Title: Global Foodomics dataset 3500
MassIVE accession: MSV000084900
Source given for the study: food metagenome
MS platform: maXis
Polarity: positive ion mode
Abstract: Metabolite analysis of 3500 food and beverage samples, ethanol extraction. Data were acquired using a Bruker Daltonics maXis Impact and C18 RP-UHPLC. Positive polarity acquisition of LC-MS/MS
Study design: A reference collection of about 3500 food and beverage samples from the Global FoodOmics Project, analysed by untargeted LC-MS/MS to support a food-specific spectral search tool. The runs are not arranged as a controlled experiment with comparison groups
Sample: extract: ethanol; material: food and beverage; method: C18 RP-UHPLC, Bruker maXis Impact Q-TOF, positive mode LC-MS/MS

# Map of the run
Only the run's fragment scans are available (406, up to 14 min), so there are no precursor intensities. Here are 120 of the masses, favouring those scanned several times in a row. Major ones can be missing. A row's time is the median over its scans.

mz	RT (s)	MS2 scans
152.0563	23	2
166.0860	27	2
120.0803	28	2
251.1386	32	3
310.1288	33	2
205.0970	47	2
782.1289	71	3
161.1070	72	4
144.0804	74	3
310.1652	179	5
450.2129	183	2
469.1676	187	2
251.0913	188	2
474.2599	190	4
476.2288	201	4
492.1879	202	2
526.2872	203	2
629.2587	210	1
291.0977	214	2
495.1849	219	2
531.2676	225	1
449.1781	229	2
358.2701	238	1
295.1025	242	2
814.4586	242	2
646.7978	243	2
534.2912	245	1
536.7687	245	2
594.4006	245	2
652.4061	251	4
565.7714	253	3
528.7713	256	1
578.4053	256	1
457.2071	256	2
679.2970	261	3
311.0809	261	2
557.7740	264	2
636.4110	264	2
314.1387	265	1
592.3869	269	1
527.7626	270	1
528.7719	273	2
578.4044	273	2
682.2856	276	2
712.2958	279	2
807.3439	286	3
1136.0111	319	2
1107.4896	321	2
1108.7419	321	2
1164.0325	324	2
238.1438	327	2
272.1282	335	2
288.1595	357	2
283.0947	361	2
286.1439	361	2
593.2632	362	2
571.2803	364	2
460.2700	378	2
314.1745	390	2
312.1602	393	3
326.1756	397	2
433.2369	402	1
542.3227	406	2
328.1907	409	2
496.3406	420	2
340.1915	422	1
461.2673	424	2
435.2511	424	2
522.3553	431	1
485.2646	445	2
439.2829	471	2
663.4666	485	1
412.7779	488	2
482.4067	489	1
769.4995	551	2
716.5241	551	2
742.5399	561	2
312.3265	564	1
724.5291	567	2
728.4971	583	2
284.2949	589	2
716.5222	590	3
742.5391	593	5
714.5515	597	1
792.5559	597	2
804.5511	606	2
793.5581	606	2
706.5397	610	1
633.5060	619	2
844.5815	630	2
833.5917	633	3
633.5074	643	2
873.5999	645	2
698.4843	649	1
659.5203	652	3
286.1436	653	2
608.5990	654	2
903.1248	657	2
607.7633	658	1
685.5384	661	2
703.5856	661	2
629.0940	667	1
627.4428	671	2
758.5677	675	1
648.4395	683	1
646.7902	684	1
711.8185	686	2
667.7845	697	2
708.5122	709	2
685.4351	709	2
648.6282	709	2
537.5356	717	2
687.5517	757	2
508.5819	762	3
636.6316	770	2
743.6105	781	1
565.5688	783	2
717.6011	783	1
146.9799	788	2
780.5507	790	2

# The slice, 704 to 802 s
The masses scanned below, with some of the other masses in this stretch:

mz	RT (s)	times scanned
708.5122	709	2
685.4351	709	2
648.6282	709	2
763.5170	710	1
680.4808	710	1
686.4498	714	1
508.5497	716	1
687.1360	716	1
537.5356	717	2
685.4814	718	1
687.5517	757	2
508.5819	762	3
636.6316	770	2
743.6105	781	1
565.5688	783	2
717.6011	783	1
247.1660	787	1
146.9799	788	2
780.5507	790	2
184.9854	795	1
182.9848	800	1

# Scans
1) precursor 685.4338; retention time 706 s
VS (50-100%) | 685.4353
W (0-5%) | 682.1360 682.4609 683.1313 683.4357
Ion formula probably C42H63NaO4P+. This ion alone may not settle the call.

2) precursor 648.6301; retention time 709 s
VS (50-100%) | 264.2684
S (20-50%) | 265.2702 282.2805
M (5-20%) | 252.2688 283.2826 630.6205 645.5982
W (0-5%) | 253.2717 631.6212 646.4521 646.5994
Cer 18:1;O2/24:1, C42H81NO3, [M+H]+; ceramide by its class-specific fragments. Double-bond positions are not determined.
Peak assignments: m/z 264.2684 C18H34N+ | m/z 252.2688 C17H34N+

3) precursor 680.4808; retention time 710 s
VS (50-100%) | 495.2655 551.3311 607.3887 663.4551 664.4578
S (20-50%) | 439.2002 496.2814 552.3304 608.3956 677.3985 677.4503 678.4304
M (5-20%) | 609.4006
Likely Tris(2,4-di-tert-butylphenyl)phosphate, CC(C)(C)c1ccc(OP(=O)(Oc2ccc(C(C)(C)C)cc2C(C)(C)C)Oc2ccc(C(C)(C)C)cc2C(C)(C)C)c(C(C)(C)C)c1 (C42H63O4P, [M+NH4]+). Likely class: Organic phosphoric acids and derivatives.
Possible structures for C42H63O4P [M+NH4]+ (probability): Tris(2,4-di-tert-butylphenyl)phosphate, CC(C)(C)c1ccc(OP(=O)(Oc2ccc(C(C)(C)C)cc2C(C)(C)C)Oc2ccc(C(C)(C)C)cc2C(C)(C)C)c(C(C)(C)C)c1, p=0.78 | none of these, p=0.22
Peak assignments: m/z 664.4578 C42H65O4P+• | m/z 663.4551 C42H64O4P+ (loss of NH3) | m/z 608.3956 C38H57O4P+• | m/z 607.3887 C38H56O4P+ (loss of C4H11N) | m/z 495.2655 C30H40O4P+

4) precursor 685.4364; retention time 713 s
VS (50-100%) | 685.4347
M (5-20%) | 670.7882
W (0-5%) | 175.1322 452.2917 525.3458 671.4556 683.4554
Elutes with scan 3, and the two masses fit one molecule, C42H63O4P, as [M+NH4]+ there and [M+Na]+ here. That would make the ion C42H63NaO4P+.

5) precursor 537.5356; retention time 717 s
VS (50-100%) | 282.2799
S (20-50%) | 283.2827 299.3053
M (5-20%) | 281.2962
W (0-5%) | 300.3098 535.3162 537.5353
Tentatively N-[2-(hexadecanoylamino)ethyl]hexadecanamide, CCCCCCCCCCCCCCCC(=O)NCCNC(=O)CCCCCCCCCCCCCCC or a related isomer (C34H68N2O2, [M+H]+). This scan alone may not settle the call.
Peak assignments: m/z 537.5353 C34H69N2O2+ (precursor) | m/z 299.3053 C18H39N2O+ | m/z 282.2799 C18H36NO+

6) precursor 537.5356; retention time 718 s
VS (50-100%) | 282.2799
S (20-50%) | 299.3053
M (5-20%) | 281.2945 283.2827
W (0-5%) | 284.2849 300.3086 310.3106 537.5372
Tentatively N-[2-(hexadecanoylamino)ethyl]hexadecanamide, CCCCCCCCCCCCCCCC(=O)NCCNC(=O)CCCCCCCCCCCCCCC or a related isomer (C34H68N2O2, [M+H]+). Likely class: Fatty Acyls.
Peak assignments: m/z 537.5372 C34H69N2O2+ (precursor) | m/z 299.3053 C18H39N2O+ | m/z 282.2799 C18H36NO+ | m/z 281.2945 C18H37N2+

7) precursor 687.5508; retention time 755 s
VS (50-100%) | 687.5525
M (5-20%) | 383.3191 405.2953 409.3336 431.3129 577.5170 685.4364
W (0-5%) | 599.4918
Ion formula probably C41H76NaO6+. This scan alone may not settle the call.

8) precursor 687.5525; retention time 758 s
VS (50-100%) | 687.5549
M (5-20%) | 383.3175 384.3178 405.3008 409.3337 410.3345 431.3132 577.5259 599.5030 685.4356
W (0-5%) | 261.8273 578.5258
Ion formula C41H76NaO6+; adduct and structure open. This scan alone may not settle the call.

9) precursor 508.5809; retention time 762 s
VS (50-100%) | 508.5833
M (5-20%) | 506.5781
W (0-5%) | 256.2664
Ion formula probably C35H74N+. This scan alone may not settle the call.

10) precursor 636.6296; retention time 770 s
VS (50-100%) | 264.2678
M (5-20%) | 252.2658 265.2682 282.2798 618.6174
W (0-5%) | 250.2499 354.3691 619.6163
ceramide; Cer 18:1;O2/23:0; C41H81NO3; [M+H]+.
Peak assignments: m/z 618.6174 C41H80NO2+ (loss of H2O) | m/z 282.2798 C18H36NO+ | m/z 264.2678 C18H34N+

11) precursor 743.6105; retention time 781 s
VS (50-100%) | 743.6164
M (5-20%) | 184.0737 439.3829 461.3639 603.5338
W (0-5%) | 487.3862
Fragments are those of a sphingomyelin. Mass fits SM 37:2;O2, C42H83N2O6P, as [M+H]+.
Peak assignments: m/z 184.0737 C5H15NO4P+

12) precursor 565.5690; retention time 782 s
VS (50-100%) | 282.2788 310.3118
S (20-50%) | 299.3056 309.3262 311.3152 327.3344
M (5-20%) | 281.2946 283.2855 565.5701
Tentatively N-[2-(hexadecanoylamino)ethyl]octadecanamide, CCCCCCCCCCCCCCCCCC(=O)NCCNC(=O)CCCCCCCCCCCCCCC or a related isomer (C36H72N2O2, [M+H]+).
Peak assignments: m/z 565.5701 C36H73N2O2+ (precursor) | m/z 309.3262 C20H41N2+ | m/z 299.3056 C18H39N2O+ | m/z 282.2788 C18H36NO+ | m/z 281.2946 C18H37N2+

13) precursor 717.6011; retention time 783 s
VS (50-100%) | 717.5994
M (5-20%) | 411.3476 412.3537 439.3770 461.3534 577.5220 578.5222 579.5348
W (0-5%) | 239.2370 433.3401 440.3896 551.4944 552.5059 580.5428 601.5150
Ion formula probably C43H82NaO6+. This scan alone may not settle the call.
Peak assignments: m/z 717.5994 C43H82NaO6+ (precursor) | m/z 601.5150 C37H70NaO4+ | m/z 579.5348 C37H71O4+ | m/z 439.3770 C27H51O4+ | m/z 411.3476 C25H47O4+ | m/z 239.2370 C16H31O+

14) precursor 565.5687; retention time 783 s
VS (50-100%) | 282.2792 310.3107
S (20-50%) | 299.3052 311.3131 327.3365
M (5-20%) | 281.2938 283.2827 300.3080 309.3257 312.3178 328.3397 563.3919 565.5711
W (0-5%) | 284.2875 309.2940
Tentatively N-[2-(hexadecanoylamino)ethyl]octadecanamide, CCCCCCCCCCCCCCCCCC(=O)NCCNC(=O)CCCCCCCCCCCCCCC or a related isomer (C36H72N2O2, [M+H]+). Likely class: Fatty Acyls.
Peak assignments: m/z 565.5711 C36H73N2O2+ (precursor) | m/z 327.3365 C20H43N2O+ | m/z 310.3107 C20H40NO+ | m/z 309.3257 C20H41N2+ | m/z 299.3052 C18H39N2O+ | m/z 282.2792 C18H36NO+ | m/z 281.2938 C18H37N2+

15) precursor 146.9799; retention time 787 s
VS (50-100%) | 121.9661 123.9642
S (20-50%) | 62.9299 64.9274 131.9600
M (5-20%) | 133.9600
Likely inorganic or metal-containing ion.

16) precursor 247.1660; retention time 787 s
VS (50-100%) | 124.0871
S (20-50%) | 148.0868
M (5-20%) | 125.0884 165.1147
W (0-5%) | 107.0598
Ion formula probably C12H19N6+.
Peak assignments: m/z 148.0868 C8H10N3+ (loss of C4H9N3) | m/z 124.0871 C6H10N3+ | m/z 107.0598 C6H7N2+

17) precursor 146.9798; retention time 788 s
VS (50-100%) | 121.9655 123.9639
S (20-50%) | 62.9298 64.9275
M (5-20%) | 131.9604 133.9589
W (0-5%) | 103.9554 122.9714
Likely inorganic or metal-containing ion.

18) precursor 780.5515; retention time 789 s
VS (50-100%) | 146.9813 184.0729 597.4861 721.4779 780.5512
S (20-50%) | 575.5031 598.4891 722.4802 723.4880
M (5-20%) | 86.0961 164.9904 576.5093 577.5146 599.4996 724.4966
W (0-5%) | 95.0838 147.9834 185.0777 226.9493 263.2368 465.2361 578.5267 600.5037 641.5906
Likely formula C42H80NO8P ([M+Na]+, ion C42H80NNaO8P+).
Peak assignments: m/z 780.5512 C42H80NNaO8P+ (precursor) | m/z 721.4779 C39H71NaO8P+ (loss of C3H9N) | m/z 577.5146 C35H70NaO4+ | m/z 575.5031 C37H67O4+ | m/z 146.9813 C2H5NaO4P+ | m/z 86.0961 C5H12N+

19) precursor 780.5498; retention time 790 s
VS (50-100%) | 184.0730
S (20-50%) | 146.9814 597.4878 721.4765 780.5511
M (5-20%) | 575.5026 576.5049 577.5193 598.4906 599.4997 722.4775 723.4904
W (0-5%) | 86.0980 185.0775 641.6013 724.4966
Ion formula probably C42H80NNaO8P+.
Peak assignments: m/z 780.5511 C42H80NNaO8P+ (precursor) | m/z 723.4904 C39H73NaO8P+ (loss of C3H7N) | m/z 721.4765 C39H71NaO8P+ (loss of C3H9N) | m/z 597.4878 C39H65O4+ | m/z 577.5193 C37H69O4+ | m/z 575.5026 C37H67O4+ | m/z 146.9814 C2H5NaO4P+

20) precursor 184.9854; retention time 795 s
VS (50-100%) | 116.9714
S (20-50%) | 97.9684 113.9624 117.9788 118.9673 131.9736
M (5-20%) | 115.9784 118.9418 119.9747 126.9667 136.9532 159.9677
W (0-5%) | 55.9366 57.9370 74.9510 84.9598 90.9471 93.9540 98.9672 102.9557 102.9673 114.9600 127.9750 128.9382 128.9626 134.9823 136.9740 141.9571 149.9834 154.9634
Likely inorganic or metal-containing ion.

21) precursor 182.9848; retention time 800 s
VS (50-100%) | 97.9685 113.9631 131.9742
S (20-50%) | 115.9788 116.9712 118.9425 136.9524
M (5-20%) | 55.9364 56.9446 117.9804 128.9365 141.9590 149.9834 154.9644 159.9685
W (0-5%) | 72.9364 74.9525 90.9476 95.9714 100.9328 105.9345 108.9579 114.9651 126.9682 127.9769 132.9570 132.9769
Likely inorganic or metal-containing ion.

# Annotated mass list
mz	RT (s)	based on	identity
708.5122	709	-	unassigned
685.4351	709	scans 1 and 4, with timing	probably [M+Na]+ of the molecule that gives 680.4808 (likely Tris(2,4-di-tert-butylphenyl)phosphate), usually a lab contaminant
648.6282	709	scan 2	Cer 18:1;O2/24:1, C42H81NO3 [M+H]+
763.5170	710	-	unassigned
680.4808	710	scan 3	likely Tris(2,4-di-tert-butylphenyl)phosphate, C42H63O4P [M+NH4]+, usually a lab contaminant
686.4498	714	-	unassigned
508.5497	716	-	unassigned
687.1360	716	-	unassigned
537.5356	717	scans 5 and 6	tentatively N-[2-(hexadecanoylamino)ethyl]hexadecanamide or an isomer, C34H68N2O2 [M+H]+, usually a lab contaminant
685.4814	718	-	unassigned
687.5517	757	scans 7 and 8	tentatively C41H76NaO6+
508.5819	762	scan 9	tentatively C35H74N+
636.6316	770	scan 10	Cer 18:1;O2/23:0, C41H81NO3 [M+H]+
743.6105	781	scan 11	SM 37:2;O2, C42H83N2O6P [M+H]+
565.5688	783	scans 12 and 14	tentatively N-[2-(hexadecanoylamino)ethyl]octadecanamide or an isomer, C36H72N2O2 [M+H]+, usually a lab contaminant
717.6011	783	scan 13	tentatively C43H82NaO6+
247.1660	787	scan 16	tentatively C12H19N6+
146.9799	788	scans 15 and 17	probably an inorganic or metal-containing ion
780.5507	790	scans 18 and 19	probably C42H80NO8P [M+Na]+
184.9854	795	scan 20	probably an inorganic or metal-containing ion
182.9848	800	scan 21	probably an inorganic or metal-containing ion

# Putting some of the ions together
- At 710 s, 2 masses probably come from one molecule, likely Tris(2,4-di-tert-butylphenyl)phosphate (C42H63O4P), usually a lab contaminant: 680.4808 [M+NH4]+ and 685.4351 [M+Na]+.